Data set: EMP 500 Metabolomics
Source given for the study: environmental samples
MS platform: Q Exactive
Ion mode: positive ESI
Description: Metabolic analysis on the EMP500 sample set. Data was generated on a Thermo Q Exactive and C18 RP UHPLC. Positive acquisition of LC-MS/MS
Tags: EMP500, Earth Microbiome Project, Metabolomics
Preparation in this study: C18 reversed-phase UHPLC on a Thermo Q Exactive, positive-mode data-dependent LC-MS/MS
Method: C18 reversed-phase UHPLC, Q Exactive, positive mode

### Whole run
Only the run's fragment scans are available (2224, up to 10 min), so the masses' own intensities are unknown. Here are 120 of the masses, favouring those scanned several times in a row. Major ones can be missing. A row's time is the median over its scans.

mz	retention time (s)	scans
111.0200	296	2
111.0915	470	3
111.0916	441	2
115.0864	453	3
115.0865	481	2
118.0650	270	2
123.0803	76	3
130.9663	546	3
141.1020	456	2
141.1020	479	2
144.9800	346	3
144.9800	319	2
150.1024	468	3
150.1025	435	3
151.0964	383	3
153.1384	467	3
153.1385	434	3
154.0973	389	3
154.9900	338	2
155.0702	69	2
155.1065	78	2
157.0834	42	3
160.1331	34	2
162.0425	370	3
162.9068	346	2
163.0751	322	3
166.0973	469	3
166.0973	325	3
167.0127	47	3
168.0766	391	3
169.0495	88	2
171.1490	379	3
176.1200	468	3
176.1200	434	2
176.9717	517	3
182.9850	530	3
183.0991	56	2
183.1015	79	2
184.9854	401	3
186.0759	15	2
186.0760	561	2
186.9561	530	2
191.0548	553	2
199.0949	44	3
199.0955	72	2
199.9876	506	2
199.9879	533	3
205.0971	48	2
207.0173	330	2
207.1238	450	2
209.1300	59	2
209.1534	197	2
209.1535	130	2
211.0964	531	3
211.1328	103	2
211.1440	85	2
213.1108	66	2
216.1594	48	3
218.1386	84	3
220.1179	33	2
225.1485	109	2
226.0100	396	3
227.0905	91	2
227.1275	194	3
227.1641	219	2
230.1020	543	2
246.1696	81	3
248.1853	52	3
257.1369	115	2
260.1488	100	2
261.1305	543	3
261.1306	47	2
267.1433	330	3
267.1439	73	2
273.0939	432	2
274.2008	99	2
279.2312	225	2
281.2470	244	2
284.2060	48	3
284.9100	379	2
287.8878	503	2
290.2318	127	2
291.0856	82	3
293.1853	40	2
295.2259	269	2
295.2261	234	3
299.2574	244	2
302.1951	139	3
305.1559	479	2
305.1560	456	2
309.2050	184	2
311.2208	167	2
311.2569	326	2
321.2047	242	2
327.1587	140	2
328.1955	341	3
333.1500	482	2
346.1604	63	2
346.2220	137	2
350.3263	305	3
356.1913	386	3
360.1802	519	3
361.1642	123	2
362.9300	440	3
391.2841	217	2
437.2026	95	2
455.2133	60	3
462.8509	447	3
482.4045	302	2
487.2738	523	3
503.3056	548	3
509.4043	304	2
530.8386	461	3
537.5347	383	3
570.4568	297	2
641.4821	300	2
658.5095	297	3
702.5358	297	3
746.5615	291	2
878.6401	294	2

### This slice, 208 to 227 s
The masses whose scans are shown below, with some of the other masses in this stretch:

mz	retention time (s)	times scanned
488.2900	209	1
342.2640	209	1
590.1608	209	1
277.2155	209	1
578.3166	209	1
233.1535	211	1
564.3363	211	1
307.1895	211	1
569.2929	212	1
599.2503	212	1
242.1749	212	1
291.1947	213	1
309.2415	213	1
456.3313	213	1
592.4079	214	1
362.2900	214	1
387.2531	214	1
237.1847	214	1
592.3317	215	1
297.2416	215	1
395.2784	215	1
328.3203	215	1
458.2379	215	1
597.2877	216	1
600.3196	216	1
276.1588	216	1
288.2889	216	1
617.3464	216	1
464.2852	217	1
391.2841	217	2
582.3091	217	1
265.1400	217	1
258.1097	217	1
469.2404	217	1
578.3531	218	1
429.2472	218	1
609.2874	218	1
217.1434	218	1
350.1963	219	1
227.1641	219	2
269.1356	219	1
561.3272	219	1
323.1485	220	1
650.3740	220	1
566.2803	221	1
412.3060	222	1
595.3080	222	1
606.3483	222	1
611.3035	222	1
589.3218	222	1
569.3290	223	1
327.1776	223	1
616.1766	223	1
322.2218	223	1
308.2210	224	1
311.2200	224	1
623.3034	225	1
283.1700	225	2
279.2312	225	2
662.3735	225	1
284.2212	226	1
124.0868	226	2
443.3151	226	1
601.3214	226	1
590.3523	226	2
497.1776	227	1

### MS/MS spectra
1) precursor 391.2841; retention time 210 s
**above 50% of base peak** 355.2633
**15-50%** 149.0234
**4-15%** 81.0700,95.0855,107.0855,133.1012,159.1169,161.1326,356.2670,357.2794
Ion formula C24H39O4+; adduct and structure open.

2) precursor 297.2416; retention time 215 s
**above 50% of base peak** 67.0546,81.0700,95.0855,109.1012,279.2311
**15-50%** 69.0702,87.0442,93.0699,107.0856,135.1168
Losses from the precursor: H2O to 279.2311. A weak lead: FA 18:1;O2, C18H34O4, [M+H-H2O]+.

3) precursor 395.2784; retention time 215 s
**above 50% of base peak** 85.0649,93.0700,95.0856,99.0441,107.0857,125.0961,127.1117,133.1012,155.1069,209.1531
Ion formula C23H39O5+; adduct and structure open.

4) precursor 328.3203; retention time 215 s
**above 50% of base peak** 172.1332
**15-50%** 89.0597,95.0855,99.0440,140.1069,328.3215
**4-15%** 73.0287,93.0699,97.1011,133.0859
By mass alone: 172.1332 C9H18NO2+, 99.0440 C5H7O2+, 95.0855 C7H11+, 89.0597 C4H9O2+, 73.0287 C3H5O2+. Possible markers: 89.0597 (polyethylene glycol unit). Formula: undetermined. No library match.

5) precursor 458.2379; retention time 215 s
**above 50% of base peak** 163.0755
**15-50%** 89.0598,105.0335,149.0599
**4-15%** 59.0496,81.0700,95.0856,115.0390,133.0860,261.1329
Likely formula C22H32O9 ([M+NH4]+, ion C22H36NO9+). This scan alone may not settle the call.

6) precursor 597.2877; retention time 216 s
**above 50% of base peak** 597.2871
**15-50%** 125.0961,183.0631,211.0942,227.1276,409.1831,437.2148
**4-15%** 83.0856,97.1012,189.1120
Likely formula C28H46O12 ([M+Na]+, ion C28H46NaO12+).

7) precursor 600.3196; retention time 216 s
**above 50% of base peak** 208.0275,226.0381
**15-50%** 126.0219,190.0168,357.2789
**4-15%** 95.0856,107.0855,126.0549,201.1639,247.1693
Ion formula probably C30H50NO9S+. This ion alone may not settle the call.

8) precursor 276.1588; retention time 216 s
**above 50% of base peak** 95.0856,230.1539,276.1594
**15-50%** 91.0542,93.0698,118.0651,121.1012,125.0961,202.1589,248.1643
Likely formula C16H21NO3 ([M+H]+, ion C16H22NO3+).

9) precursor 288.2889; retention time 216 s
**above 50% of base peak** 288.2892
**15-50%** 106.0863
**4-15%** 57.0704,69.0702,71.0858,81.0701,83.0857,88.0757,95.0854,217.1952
Ion formula probably C17H38NO2+.

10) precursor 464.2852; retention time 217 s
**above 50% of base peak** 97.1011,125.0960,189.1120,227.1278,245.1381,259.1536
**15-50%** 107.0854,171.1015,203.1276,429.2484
Likely formula C22H38O9 ([M+NH4]+, ion C22H42NO9+).
Possible structures for C22H38O9 [M+NH4]+ (probability):
- COC(=O)CCCCCCCC(=O)OCC(O)COC(=O)CCCCCCCC(=O)O (in silico) 0.05
- COC(=O)CCCCCCCC(=O)OC(CO)COC(=O)CCCCCCCC(=O)O (in silico) 0.04
- COC(=O)CCCCCCCC(=O)OCC(CO)OC(=O)CCCCCCCC(=O)O (in silico) 0.04
- not listed 0.87

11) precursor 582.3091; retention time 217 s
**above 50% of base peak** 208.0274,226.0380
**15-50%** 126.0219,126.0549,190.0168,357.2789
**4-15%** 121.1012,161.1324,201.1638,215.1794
Ion formula C30H48NO8S+; adduct and structure open.

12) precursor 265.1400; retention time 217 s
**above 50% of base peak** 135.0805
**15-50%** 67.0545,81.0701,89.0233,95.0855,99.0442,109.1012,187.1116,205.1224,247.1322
By mass alone: 109.1012 C8H13+, 99.0442 C5H7O2+, 95.0855 C7H11+, 89.0233 C3H5O3+, 81.0701 C6H9+. Formula: undetermined. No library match.

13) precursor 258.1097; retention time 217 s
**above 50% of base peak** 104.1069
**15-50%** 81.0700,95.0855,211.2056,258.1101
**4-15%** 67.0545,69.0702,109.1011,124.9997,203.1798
Ion formula probably C8H21NO6P+.

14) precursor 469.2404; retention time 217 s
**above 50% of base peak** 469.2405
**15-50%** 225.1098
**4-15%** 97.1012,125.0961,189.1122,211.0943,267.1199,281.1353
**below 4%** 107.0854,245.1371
Appears at about the same time as scan 10, and together they fit one molecule, C22H38O9, as [M+NH4]+ there and [M+Na]+ here. So this ion is probably C22H38NaO9+.

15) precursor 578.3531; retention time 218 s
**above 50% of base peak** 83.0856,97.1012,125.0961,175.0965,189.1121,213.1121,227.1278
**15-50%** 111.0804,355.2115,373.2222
Ion formula probably C28H52NO11+.

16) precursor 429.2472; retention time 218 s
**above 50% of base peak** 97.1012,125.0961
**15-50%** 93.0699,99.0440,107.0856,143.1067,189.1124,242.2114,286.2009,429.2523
Elutes with scan 10, and the two masses fit one molecule, C22H38O9, as [M+NH4]+ there and [M+H-H2O]+ here. The ion is then C22H37O8+.

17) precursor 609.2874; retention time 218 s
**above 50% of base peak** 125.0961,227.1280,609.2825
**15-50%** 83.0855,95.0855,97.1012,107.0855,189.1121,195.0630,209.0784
By mass alone: 125.0961 C8H13O+, 107.0855 C8H11+, 97.1012 C7H13+, 95.0855 C7H11+, 83.0855 C6H11+. Ranked ion formulas (unconfirmed): C29H46NaO12+ 0.28. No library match.

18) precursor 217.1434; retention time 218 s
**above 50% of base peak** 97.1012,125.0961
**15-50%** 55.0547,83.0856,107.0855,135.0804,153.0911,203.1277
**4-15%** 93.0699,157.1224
Likely Dimethyl azelate, COC(=O)CCCCCCCC(=O)OC (C11H20O4, [M+H]+).
Possible structures for C11H20O4 [M+H]+ (probability):
- Dimethyl azelate, COC(=O)CCCCCCCC(=O)OC 0.71
- 10-Methoxy-10-oxodecanoic acid, COC(=O)CCCCCCCCC(=O)O 0.04
- not listed 0.25

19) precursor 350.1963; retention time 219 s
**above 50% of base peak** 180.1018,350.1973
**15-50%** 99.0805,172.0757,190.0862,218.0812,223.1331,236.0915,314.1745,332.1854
Ion formula C19H28NO5+; adduct and structure open.

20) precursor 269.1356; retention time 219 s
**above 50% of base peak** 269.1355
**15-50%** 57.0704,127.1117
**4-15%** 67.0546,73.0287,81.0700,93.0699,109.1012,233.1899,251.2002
Ion formula probably C12H22NaO5+.

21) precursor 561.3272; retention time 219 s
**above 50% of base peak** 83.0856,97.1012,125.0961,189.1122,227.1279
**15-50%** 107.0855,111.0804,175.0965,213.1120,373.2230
Ion formula probably C28H49O11+.

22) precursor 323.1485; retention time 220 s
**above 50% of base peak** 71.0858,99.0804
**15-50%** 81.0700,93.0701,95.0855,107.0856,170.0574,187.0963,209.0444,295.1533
Ion formula C17H23O6+; adduct and structure open.

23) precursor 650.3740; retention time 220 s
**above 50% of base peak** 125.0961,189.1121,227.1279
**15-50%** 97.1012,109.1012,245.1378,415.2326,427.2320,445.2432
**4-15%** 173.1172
Ion formula probably C31H56NO13+.

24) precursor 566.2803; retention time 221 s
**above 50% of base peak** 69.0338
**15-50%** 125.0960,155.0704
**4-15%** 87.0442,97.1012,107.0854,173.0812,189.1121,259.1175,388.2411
Ion formula probably C25H44NO13+.

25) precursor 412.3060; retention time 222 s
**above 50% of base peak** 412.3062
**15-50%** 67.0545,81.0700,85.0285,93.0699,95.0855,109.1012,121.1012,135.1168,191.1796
Lipid: CAR 16:2;O (C23H41NO5, [M+H]+).

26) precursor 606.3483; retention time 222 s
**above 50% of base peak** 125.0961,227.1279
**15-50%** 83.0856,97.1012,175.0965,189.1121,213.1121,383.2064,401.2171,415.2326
Ion formula probably C29H52NO12+.

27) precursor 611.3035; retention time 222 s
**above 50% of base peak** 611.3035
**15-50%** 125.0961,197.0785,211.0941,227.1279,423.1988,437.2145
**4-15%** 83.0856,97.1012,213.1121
Ion formula probably C29H48NaO12+.

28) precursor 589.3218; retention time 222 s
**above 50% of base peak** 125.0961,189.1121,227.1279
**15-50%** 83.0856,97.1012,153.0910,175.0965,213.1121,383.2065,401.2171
Ion formula probably C29H49O12+.

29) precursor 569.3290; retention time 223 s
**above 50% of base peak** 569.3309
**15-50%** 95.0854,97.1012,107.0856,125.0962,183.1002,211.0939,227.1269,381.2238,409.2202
Ion formula probably C28H50NaO10+.

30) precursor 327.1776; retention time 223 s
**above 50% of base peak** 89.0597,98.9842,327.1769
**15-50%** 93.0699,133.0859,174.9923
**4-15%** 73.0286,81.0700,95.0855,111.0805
Tentatively 6-oxo-6-[2-(2-pentoxyethoxy)ethoxy]hexanoic acid, CCCCCOCCOCCOC(=O)CCCCC(=O)O or a related isomer (C15H28O6, [M+Na]+). This ion alone may not settle the call.

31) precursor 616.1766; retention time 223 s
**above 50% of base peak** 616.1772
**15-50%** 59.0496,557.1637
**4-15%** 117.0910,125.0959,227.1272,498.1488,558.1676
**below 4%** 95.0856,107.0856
By mass alone: 125.0959 C8H13O+, 117.0910 C6H13O2+, 107.0856 C8H11+, 95.0856 C7H11+, 59.0496 C3H7O+. Ranked ion formulas (unconfirmed): C28H30N3O13+ 0.15. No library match.

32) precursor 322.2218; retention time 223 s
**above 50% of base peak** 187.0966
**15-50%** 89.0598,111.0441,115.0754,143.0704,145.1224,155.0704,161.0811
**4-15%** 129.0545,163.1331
Elutes with scan 30, and the two masses fit one molecule, C15H28O6, as [M+Na]+ there and [M+NH4]+ here. So this ion is probably C15H32NO6+.

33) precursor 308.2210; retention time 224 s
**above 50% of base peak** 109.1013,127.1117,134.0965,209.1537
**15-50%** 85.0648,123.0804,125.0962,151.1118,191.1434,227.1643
Ion formula C18H30NO3+; adduct and structure open.

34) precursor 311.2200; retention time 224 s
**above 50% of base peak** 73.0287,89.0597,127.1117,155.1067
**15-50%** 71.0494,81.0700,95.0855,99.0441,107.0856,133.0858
Likely formula C18H30O4 ([M+H]+, ion C18H31O4+).

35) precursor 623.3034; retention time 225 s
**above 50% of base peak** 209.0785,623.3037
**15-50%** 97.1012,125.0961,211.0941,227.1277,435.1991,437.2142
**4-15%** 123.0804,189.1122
Ion formula probably C30H48NaO12+.

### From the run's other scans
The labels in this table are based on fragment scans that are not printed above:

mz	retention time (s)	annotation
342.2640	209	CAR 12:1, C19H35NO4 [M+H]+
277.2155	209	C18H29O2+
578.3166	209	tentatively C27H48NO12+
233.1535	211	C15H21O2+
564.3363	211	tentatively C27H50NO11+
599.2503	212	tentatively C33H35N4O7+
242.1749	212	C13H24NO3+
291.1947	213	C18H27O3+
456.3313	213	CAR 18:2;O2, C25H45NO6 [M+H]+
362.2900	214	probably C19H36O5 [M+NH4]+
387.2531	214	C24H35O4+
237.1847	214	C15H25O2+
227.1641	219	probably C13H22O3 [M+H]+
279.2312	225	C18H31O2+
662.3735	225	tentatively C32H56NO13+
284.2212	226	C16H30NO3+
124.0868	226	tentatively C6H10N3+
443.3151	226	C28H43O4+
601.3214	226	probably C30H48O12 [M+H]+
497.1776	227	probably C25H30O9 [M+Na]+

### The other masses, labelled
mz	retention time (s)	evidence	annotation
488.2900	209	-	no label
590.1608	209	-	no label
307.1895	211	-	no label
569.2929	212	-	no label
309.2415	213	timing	probably [M+H-2H2O]+ of the molecule that gives 362.2900 (C19H36O5)
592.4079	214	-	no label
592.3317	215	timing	probably [M+NH4]+ of the molecule that gives 597.2877 (C28H46O12)
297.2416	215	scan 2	tentatively FA 18:1;O2, C18H34O4 [M+H-H2O]+
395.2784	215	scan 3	C23H39O5+
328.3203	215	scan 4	no label
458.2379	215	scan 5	probably C22H32O9 [M+NH4]+
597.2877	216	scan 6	probably C28H46O12 [M+Na]+
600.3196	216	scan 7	tentatively C30H50NO9S+
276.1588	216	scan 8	probably C16H21NO3 [M+H]+
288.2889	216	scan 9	tentatively C17H38NO2+
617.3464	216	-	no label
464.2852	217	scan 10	probably C22H38O9 [M+NH4]+
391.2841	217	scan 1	C24H39O4+
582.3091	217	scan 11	C30H48NO8S+
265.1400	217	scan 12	no label
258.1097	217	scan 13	tentatively C8H21NO6P+
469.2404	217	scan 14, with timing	probably [M+Na]+ of the molecule that gives 464.2852 (C22H38O9)
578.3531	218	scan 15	tentatively C28H52NO11+
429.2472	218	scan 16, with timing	probably [M+H-H2O]+ of the molecule that gives 464.2852 (C22H38O9)
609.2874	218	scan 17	no label
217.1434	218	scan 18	likely Dimethyl azelate, C11H20O4 [M+H]+
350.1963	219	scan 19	C19H28NO5+
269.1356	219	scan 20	tentatively C12H22NaO5+
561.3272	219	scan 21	tentatively C28H49O11+
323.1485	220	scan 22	C17H23O6+
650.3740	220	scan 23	tentatively C31H56NO13+
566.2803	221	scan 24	tentatively C25H44NO13+
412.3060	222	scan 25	CAR 16:2;O, C23H41NO5 [M+H]+
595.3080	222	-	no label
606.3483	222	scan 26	tentatively C29H52NO12+
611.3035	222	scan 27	tentatively C29H48NaO12+
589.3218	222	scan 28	tentatively C29H49O12+
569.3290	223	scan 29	tentatively C28H50NaO10+
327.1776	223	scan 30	tentatively 6-oxo-6-[2-(2-pentoxyethoxy)ethoxy]hexanoic acid or an isomer, C15H28O6 [M+Na]+, usually a lab contaminant
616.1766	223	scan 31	no label
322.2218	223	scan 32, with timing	probably [M+NH4]+ of the molecule that gives 327.1776 (C15H28O6), usually a lab contaminant
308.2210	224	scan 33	C18H30NO3+
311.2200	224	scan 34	probably C18H30O4 [M+H]+
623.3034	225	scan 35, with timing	probably [M+Na]+ of the molecule that gives 601.3214 (C30H48O12)
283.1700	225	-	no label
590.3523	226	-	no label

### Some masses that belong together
- At 214 s, 2 masses probably come from one molecule, C19H36O5: 362.2900 [M+NH4]+ and 309.2415 [M+H-2H2O]+.
- At 216 s, 2 masses probably come from one molecule, C28H46O12: 597.2877 [M+Na]+ and 592.3317 [M+NH4]+.
- At 217 s, 3 masses probably come from one molecule, C22H38O9: 464.2852 [M+NH4]+, 469.2404 [M+Na]+ and 429.2472 [M+H-H2O]+.
- At 223 s, 2 masses probably come from one molecule, tentatively 6-oxo-6-[2-(2-pentoxyethoxy)ethoxy]hexanoic acid or an isomer (C15H28O6), usually a lab contaminant: 327.1776 [M+Na]+ and 322.2218 [M+NH4]+.
- At 226 s, 2 masses probably come from one molecule, C30H48O12: 601.3214 [M+H]+ and 623.3034 [M+Na]+.